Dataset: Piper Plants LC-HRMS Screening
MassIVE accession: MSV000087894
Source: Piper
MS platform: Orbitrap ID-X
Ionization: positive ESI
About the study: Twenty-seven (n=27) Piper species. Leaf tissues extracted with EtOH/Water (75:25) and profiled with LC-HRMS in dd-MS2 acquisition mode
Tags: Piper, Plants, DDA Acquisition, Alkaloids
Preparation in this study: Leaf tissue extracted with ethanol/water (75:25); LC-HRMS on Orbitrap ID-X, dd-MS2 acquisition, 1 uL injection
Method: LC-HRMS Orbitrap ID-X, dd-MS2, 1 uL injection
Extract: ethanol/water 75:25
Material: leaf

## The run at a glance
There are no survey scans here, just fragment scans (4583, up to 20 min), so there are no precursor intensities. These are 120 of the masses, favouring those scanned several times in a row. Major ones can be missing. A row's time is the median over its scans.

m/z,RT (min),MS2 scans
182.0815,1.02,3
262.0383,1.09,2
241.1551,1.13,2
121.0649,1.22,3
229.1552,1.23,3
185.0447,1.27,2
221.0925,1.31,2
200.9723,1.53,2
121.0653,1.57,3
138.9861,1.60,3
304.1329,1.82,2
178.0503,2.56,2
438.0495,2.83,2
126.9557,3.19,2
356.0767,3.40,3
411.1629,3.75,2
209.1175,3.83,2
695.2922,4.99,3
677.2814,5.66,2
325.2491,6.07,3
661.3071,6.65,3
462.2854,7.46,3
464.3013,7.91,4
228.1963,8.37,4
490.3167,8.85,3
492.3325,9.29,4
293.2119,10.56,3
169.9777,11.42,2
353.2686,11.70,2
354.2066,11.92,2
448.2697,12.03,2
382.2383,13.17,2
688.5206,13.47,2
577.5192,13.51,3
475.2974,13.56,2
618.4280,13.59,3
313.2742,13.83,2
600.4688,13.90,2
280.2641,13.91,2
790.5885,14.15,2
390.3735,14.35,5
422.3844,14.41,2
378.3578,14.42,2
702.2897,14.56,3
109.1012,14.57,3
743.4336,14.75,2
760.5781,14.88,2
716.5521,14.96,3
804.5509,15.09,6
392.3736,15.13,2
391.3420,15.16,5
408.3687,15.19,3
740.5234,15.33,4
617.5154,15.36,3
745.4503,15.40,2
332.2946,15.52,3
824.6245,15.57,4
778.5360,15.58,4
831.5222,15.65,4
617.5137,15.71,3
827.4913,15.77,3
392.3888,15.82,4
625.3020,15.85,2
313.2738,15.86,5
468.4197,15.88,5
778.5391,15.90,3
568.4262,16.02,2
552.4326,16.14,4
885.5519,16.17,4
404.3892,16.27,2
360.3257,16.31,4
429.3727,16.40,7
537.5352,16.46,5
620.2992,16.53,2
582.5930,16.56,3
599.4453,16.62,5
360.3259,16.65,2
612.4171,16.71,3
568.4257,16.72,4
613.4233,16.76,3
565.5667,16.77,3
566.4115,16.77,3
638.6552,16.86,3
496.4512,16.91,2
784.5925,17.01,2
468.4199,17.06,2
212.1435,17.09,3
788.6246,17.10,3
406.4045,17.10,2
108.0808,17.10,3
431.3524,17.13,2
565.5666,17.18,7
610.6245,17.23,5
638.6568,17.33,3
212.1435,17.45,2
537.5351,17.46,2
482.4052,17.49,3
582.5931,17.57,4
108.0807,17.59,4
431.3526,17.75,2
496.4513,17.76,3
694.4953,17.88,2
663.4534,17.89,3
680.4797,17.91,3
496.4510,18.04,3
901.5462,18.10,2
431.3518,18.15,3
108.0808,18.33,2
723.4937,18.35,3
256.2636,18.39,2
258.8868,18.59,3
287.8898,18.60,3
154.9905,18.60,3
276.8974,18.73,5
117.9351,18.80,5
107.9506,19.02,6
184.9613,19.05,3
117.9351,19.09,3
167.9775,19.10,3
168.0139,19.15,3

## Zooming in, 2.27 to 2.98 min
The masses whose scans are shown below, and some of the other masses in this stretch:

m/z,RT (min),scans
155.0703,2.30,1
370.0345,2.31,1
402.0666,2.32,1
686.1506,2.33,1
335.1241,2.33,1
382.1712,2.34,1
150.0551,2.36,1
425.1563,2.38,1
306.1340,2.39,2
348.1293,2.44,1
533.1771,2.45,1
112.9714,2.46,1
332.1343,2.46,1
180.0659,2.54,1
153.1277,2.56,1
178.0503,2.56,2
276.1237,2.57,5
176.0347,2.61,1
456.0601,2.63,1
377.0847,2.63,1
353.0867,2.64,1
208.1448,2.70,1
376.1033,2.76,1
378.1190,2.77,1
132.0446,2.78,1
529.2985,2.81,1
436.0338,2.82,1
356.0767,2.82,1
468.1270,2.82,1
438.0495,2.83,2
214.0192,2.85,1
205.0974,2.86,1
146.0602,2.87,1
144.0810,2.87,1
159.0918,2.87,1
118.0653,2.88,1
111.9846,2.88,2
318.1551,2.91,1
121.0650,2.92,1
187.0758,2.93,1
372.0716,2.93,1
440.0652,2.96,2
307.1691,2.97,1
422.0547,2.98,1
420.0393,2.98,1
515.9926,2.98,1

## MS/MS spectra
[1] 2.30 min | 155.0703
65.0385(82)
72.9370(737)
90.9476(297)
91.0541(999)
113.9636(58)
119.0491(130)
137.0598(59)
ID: The ion is C8H11O3+. Confidence 0.99.
Peak assignments:
m/z 65.0385 C5H5+
m/z 91.0541 C7H7+
m/z 119.0491 C8H7O+
m/z 137.0598 C8H9O2+

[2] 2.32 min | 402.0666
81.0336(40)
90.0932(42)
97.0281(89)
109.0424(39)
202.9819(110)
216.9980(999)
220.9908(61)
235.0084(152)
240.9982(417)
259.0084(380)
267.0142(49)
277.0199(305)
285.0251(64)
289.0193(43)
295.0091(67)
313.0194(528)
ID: Precursor ion composition C15H16NO12+; no structure assigned.
Peak assignments:
m/z 81.0336 C5H5O+
m/z 97.0281 C5H5O2+
m/z 216.9980 C7H5O8+
m/z 235.0084 C7H7O9+
m/z 240.9982 C9H5O8+
m/z 259.0084 C9H7O9+
m/z 267.0142 C11H7O8+
m/z 277.0199 C9H9O10+
m/z 285.0251 C11H9O9+
m/z 289.0193 C10H9O10+
m/z 295.0091 C12H7O9+
m/z 313.0194 C12H9O10+

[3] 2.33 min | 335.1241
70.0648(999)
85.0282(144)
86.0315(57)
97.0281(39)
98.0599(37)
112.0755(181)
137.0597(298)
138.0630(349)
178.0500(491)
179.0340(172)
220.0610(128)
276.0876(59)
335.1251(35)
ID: Ion C16H19N2O6+, likely [M+H]+ of C16H18N2O6; structure open. Confidence 0.78.
Peak assignments:
m/z 70.0648 C4H8N+
m/z 85.0282 C4H5O2+
m/z 112.0755 C6H10NO+
m/z 137.0597 C8H9O2+
m/z 178.0500 C9H8NO3+
m/z 179.0340 C9H7O4+
m/z 220.0610 C11H10NO4+
m/z 335.1251 C16H19N2O6+ (precursor)

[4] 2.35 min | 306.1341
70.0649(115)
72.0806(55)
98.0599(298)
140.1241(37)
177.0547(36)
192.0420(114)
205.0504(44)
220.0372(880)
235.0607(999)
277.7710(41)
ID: The ion is C16H20NO5+. Confidence 1.00.
Peak assignments:
m/z 70.0649 C4H8N+
m/z 72.0806 C4H10N+
m/z 98.0599 C5H8NO+
m/z 192.0420 C10H8O4+•
m/z 220.0372 C11H8O5+•
m/z 235.0607 C12H11O5+

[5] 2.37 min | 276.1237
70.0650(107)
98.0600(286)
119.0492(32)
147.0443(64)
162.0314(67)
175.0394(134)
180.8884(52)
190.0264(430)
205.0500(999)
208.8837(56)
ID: Ion C15H18NO4+, likely [M+H]+ of C15H17NO4; structure open. Confidence 0.99.
Chance of each structure for C15H17NO4 [M+H]+:
COc1cc2c(cc1C=CC(=O)N1CCCC1)OCO2, p=0.49
COc1cc(C=CC(=O)N2CCCC2)cc2c1OCO2, p=0.05
not listed, p=0.46
Peak assignments:
m/z 70.0650 C4H8N+
m/z 98.0600 C5H8NO+
m/z 147.0443 C9H7O2+
m/z 175.0394 C10H7O3+
m/z 190.0264 C10H6O4+•
m/z 205.0500 C11H9O4+

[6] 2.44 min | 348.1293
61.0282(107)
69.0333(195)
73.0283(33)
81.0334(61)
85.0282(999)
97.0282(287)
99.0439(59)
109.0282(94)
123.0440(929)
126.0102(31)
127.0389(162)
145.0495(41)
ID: The ion is C14H22NO9+. Confidence 1.00.
Peak assignments:
m/z 61.0282 C2H5O2+
m/z 69.0333 C4H5O+
m/z 81.0334 C5H5O+
m/z 85.0282 C4H5O2+
m/z 97.0282 C5H5O2+
m/z 99.0439 C5H7O2+
m/z 109.0282 C6H5O2+
m/z 123.0440 C7H7O2+
m/z 127.0389 C6H7O3+
m/z 145.0495 C6H9O4+

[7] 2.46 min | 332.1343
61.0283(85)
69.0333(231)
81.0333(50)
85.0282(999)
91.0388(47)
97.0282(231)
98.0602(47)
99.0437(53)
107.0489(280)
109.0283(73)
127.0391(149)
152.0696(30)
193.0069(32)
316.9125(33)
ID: Level 3: related to the [M+NH4]+ ion of 2-[4-(2-hydroxyethyl)phenoxy]-6-(hydroxymethyl)oxane-3,4,5-triol, OCCc1ccc(OC2OC(CO)C(O)C(O)C2O)cc1, with +O -H2 (+13.9793 Da). Ion C14H22NO8+, neutral C14H18O8. Treat the relationship as a lead only.
Peak assignments:
m/z 61.0283 C2H5O2+
m/z 69.0333 C4H5O+
m/z 81.0333 C5H5O+
m/z 85.0282 C4H5O2+
m/z 91.0388 C3H7O3+
m/z 97.0282 C5H5O2+
m/z 99.0437 C5H7O2+
m/z 107.0489 C7H7O+
m/z 109.0283 C6H5O2+
m/z 127.0391 C6H7O3+

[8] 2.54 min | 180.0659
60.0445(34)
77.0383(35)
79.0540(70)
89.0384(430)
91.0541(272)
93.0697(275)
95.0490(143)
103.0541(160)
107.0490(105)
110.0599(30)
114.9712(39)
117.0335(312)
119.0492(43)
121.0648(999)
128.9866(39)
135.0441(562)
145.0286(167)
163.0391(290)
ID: The ion is C9H10NO3+. Confidence 0.99. Class: Cinnamic acids and derivatives.
Peak assignments:
m/z 79.0540 C6H7+
m/z 89.0384 C7H5+
m/z 91.0541 C7H7+
m/z 93.0697 C7H9+
m/z 95.0490 C6H7O+
m/z 103.0541 C8H7+
m/z 107.0490 C7H7O+
m/z 117.0335 C8H5O+
m/z 119.0492 C8H7O+
m/z 121.0648 C8H9O+
m/z 135.0441 C8H7O2+
m/z 145.0286 C9H5O2+
m/z 163.0391 C9H7O3+

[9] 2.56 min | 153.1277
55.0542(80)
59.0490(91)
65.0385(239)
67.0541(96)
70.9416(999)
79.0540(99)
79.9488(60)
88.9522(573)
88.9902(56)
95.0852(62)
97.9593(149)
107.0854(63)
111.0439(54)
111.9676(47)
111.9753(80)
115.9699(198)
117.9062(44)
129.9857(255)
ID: Ion C10H17O+, likely [M+H]+ of C10H16O; structure open. Some main peaks are unassigned, so the spectrum may be mixed.

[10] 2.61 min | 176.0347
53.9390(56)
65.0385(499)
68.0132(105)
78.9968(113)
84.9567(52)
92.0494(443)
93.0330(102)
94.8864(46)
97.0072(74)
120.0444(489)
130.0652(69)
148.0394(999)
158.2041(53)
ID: Ion C9H6NO3+, likely [M+H]+ of C9H5NO3; structure open. Confidence 0.79.
Peak assignments:
m/z 68.0132 C3H2NO+
m/z 92.0494 C6H6N+
m/z 93.0330 C6H5O+
m/z 120.0444 C7H6NO+
m/z 148.0394 C8H6NO2+

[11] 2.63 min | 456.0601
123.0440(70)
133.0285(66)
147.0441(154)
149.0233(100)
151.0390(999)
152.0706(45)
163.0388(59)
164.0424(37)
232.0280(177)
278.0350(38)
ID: Small ions: 123.0440 C7H7O2+. Ranked ion formulas (unconfirmed): C21H15ClN3O7+, score 0.24. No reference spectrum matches.

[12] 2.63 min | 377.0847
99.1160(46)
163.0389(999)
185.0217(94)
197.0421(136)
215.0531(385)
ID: Tentatively Chlorogenic Acid, O=C(C=Cc1ccc(O)c(O)c1)OC1CC(O)(C(=O)O)CC(O)C1O or a related isomer (C16H18O9, [M+Na]+). Confidence 0.61.
Chance of each structure for C16H18O9 [M+Na]+:
Chlorogenic Acid, O=C(C=Cc1ccc(O)c(O)c1)OC1CC(O)(C(=O)O)CC(O)C1O, p=0.34
Cryptochlorogenic acid, O=C(C=Cc1ccc(O)c(O)c1)OC1C(O)CC(O)(C(=O)O)CC1O, p=0.05
1-Caffeoylquinic acid, O=C(C=Cc1ccc(O)c(O)c1)OC1(C(=O)O)CC(O)C(O)C(O)C1, p=0.04
not listed, p=0.57
Peak assignments:
m/z 163.0389 C9H7O3+
m/z 185.0217 C9H6NaO3+
m/z 197.0421 C7H10NaO5+
m/z 215.0531 C7H12NaO6+

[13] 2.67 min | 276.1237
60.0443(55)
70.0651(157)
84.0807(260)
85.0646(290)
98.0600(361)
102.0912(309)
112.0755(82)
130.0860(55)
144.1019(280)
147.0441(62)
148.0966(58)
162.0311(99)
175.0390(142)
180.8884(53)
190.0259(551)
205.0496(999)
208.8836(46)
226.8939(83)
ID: Ion C15H18NO4+, likely [M+H]+ of C15H17NO4; structure open. Confidence 0.92.
Chance of each structure for C15H17NO4 [M+H]+:
COc1cc2c(cc1C=CC(=O)N1CCCC1)OCO2, p=0.21
COc1cc(C=CC(=O)N2CCCC2)cc2c1OCO2, p=0.05
not listed, p=0.74
Peak assignments:
m/z 60.0443 C2H6NO+
m/z 70.0651 C4H8N+
m/z 84.0807 C5H10N+
m/z 85.0646 C5H9O+
m/z 98.0600 C5H8NO+
m/z 102.0912 C5H12NO+
m/z 112.0755 C6H10NO+
m/z 130.0860 C6H12NO2+
m/z 144.1019 C7H14NO2+
m/z 147.0441 C9H7O2+
m/z 175.0390 C10H7O3+
m/z 190.0259 C10H6O4+•
m/z 205.0496 C11H9O4+

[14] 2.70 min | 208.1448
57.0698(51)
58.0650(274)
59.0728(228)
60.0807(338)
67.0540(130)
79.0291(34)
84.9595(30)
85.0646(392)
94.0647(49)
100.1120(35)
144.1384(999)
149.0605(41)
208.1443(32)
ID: C11H18N3O+ fits the precursor's mass; [M+H]+ of C11H17N3O. Structure not assigned.
Peak assignments:
m/z 57.0698 C4H9+
m/z 58.0650 C3H8N+
m/z 60.0807 C3H10N+
m/z 67.0540 C5H7+
m/z 85.0646 C5H9O+
m/z 94.0647 C6H8N+
m/z 208.1443 C11H18N3O+ (precursor)

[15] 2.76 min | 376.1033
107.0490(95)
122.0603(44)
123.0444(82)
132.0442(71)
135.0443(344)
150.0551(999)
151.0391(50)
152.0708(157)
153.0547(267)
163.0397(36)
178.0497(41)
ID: Formula only (level 4): ion C18H18NO8+; adduct uncertain.
Peak assignments:
m/z 107.0490 C7H7O+
m/z 123.0444 C7H7O2+
m/z 135.0443 C8H7O2+
m/z 150.0551 C8H8NO2+
m/z 151.0391 C8H7O3+
m/z 152.0708 C8H10NO2+
m/z 153.0547 C8H9O3+
m/z 178.0497 C9H8NO3+

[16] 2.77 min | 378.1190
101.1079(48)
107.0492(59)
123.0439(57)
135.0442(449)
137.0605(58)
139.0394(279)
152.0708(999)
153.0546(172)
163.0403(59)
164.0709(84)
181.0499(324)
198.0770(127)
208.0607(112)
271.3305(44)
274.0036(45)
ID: Ion C18H20NO8+, likely [M+H]+ of C18H19NO8; structure open. Confidence 0.98. Class: Carboxylic acids and derivatives.
Chance of each structure for C18H19NO8 [M+H]+:
O=C(O)C(Cc1ccc(O)c(O)c1)NC(Cc1ccc(O)c(O)c1)C(=O)O (in silico), p=0.20
not listed, p=0.80
Peak assignments:
m/z 107.0492 C7H7O+
m/z 123.0439 C7H7O2+
m/z 135.0442 C8H7O2+
m/z 137.0605 C8H9O2+
m/z 139.0394 C7H7O3+
m/z 152.0708 C8H10NO2+
m/z 153.0546 C8H9O3+
m/z 164.0709 C9H10NO2+
m/z 181.0499 C9H9O4+
m/z 208.0607 C10H10NO4+

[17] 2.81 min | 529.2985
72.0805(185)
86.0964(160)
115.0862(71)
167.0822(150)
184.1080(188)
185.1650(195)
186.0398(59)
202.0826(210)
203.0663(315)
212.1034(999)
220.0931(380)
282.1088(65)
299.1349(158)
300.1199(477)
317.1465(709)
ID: Tentatively CCC(C)C(N)C(=O)NC(C(=O)N1CCCC1C(=O)NC(CC(N)=O)C(=O)NC(CO)C(=O)O)C(C)C or a related isomer (C23H40N6O8, [M+H]+). Confidence 0.51. Class: Polypeptides.
Peak assignments:
m/z 72.0805 C4H10N+
m/z 86.0964 C5H12N+
m/z 115.0862 C5H11N2O+
m/z 167.0822 C8H11N2O2+
m/z 184.1080 C8H14N3O2+
m/z 185.1650 C10H21N2O+
m/z 186.0398 C7H8NO5+
m/z 202.0826 C7H12N3O4+
m/z 203.0663 C7H11N2O5+
m/z 212.1034 C9H14N3O3+
m/z 220.0931 C7H14N3O5+
m/z 282.1088 C12H16N3O5+
m/z 299.1349 C12H19N4O5+

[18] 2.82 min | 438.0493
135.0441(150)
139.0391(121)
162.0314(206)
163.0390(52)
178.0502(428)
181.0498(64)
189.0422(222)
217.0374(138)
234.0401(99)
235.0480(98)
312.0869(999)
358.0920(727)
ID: Precursor ion composition C18H16NO10S+; no structure assigned.
Peak assignments:
m/z 135.0441 C8H7O2+
m/z 139.0391 C7H7O3+
m/z 162.0314 C9H6O3+•
m/z 163.0390 C9H7O3+
m/z 178.0502 C9H8NO3+
m/z 181.0498 C9H9O4+
m/z 189.0422 C10H7NO3+•
m/z 234.0401 C11H8NO5+
m/z 312.0869 C17H14NO5+
m/z 358.0920 C18H16NO7+

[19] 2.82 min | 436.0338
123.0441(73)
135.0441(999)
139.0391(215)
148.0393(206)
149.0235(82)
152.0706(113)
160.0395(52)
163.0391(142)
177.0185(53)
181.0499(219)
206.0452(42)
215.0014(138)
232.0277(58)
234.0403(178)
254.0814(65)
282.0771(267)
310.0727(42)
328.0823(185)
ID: Ranked ion formulas (unconfirmed): C18H14NO10S+, score 0.60. Assuming C18H14NO10S+: peaks explained: 328.0823 C17H14NO6+, 254.0814 C15H12NO3+, 234.0403 C11H8NO5+, 215.0014 C8H7O5S+, 206.0452 C10H8NO4+, 181.0499 C9H9O4+, 177.0185 C9H5O4+, 163.0391 C9H7O3+, 160.0395 C9H6NO2+, 149.0235 C8H5O3+, 139.0391 C7H7O3+, 135.0441 C8H7O2+, 123.0441 C7H7O2+. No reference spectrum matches.

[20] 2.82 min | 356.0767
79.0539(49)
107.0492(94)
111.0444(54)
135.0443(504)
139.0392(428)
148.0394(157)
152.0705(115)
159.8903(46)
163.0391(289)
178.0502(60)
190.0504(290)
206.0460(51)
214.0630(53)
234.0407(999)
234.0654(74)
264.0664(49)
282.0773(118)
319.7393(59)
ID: Tentative composition C18H14NO7+. Confidence 0.63.
Peak assignments:
m/z 79.0539 C6H7+
m/z 107.0492 C7H7O+
m/z 111.0444 C6H7O2+
m/z 135.0443 C8H7O2+
m/z 139.0392 C7H7O3+
m/z 148.0394 C8H6NO2+
m/z 163.0391 C9H7O3+
m/z 178.0502 C9H8NO3+
m/z 190.0504 C10H8NO3+

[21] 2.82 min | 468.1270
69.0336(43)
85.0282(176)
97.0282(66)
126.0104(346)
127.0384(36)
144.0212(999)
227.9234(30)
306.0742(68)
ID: Precursor loses C12H20O10 to 144.0212. Ranked ion formulas (unconfirmed): C17H27NO12P+, score 0.53; C19H27KNO10+, score 0.12. Assuming C17H27NO12P+: assigned product ions: 306.0742 C11H17NO7P+, 97.0282 C5H5O2+, 85.0282 C4H5O2+, 69.0336 C4H5O+. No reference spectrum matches.

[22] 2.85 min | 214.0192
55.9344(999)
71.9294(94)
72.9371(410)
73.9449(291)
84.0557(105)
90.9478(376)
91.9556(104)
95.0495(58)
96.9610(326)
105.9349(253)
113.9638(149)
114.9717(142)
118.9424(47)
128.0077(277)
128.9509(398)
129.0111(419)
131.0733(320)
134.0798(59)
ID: Reads as inorganic or metal-containing ion. Confidence 0.65.

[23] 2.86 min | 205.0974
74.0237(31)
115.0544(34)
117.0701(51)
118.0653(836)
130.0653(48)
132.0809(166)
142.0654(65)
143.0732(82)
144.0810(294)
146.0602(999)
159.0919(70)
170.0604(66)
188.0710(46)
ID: C11H12N2O2, seen as [M+H]+. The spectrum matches Tryptophan, NC(Cc1c[nH]c2ccccc12)C(=O)O (MSI level 2). Class: Organoheterocyclic compounds > Indoles and derivatives.
Peak assignments:
m/z 74.0237 C2H4NO2+
m/z 115.0544 C9H7+
m/z 117.0701 C9H9+
m/z 118.0653 C8H8N+ (*c1c[nH]c2ccccc12)
m/z 130.0653 C9H8N+ indolylmethyl (quinolinium)
m/z 132.0809 C9H10N+ (*Cc1c[nH]c2ccccc12)
m/z 142.0654 C10H8N+
m/z 144.0810 C10H10N+
m/z 146.0602 C9H8NO+
m/z 159.0919 C10H11N2+ tryptophan immonium
m/z 170.0604 C11H8NO+
m/z 188.0710 C11H10NO2+

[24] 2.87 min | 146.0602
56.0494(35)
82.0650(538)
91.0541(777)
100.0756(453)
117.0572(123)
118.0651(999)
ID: The ion is C9H8NO+. Possibly formed in the source. Confidence 0.99.
Peak assignments:
m/z 91.0541 C7H7+
m/z 117.0572 C8H7N+•
m/z 118.0651 C8H8N+

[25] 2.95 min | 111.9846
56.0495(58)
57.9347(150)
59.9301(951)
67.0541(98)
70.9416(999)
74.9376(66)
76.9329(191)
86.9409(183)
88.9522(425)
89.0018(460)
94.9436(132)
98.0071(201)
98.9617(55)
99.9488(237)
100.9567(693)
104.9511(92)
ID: Reads as inorganic or metal-containing ion. Confidence 0.80.

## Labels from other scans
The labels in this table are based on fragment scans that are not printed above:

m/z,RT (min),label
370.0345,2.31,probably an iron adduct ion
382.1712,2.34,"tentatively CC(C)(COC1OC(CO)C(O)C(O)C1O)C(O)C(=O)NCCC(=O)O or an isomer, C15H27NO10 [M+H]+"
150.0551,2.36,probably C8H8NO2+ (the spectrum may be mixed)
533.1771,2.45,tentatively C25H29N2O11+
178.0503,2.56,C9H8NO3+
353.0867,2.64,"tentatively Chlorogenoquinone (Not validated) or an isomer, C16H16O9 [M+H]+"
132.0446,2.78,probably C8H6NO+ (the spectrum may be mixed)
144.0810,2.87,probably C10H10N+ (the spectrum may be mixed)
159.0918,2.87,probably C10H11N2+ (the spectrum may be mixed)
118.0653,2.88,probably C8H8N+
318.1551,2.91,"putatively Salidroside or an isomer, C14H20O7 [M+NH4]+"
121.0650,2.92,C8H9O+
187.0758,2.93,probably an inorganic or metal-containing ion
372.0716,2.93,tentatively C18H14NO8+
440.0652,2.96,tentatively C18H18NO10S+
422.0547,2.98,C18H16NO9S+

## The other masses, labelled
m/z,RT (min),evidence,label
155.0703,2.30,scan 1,C8H11O3+
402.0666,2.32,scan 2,C15H16NO12+
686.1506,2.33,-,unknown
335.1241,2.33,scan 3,probably C16H18N2O6 [M+H]+
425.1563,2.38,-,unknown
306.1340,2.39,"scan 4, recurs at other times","C16H20NO5+ (perhaps background, or a peak's tail)"
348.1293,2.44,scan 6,C14H22NO9+
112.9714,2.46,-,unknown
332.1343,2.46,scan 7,probably C14H18O8 [M+NH4]+
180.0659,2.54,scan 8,C9H10NO3+
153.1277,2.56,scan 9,probably C10H16O [M+H]+ (the spectrum may be mixed)
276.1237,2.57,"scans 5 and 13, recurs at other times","probably C15H17NO4 [M+H]+ (perhaps background, or a peak's tail)"
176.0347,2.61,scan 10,probably C9H5NO3 [M+H]+
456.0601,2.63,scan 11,unknown
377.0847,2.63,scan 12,"tentatively Chlorogenic Acid or an isomer, C16H18O9 [M+Na]+"
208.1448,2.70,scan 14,probably C11H17N3O [M+H]+
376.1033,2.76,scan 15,C18H18NO8+
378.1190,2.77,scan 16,probably C18H19NO8 [M+H]+
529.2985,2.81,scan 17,"tentatively CCC(C)C(N)C(=O)NC(C(=O)N1CCCC1C(=O)NC(CC(N)=O)C(=O)NC(CO)C(=O)O)C(C)C or an isomer, C23H40N6O8 [M+H]+"
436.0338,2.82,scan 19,unknown
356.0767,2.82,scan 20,tentatively C18H14NO7+
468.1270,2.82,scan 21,unknown
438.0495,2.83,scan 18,C18H16NO10S+
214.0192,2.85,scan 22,probably an inorganic or metal-containing ion
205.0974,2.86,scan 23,"putatively Tryptophan, C11H12N2O2 [M+H]+"
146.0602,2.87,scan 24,C9H8NO+
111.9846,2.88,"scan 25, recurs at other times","probably an inorganic or metal-containing ion (perhaps background, or a peak's tail)"
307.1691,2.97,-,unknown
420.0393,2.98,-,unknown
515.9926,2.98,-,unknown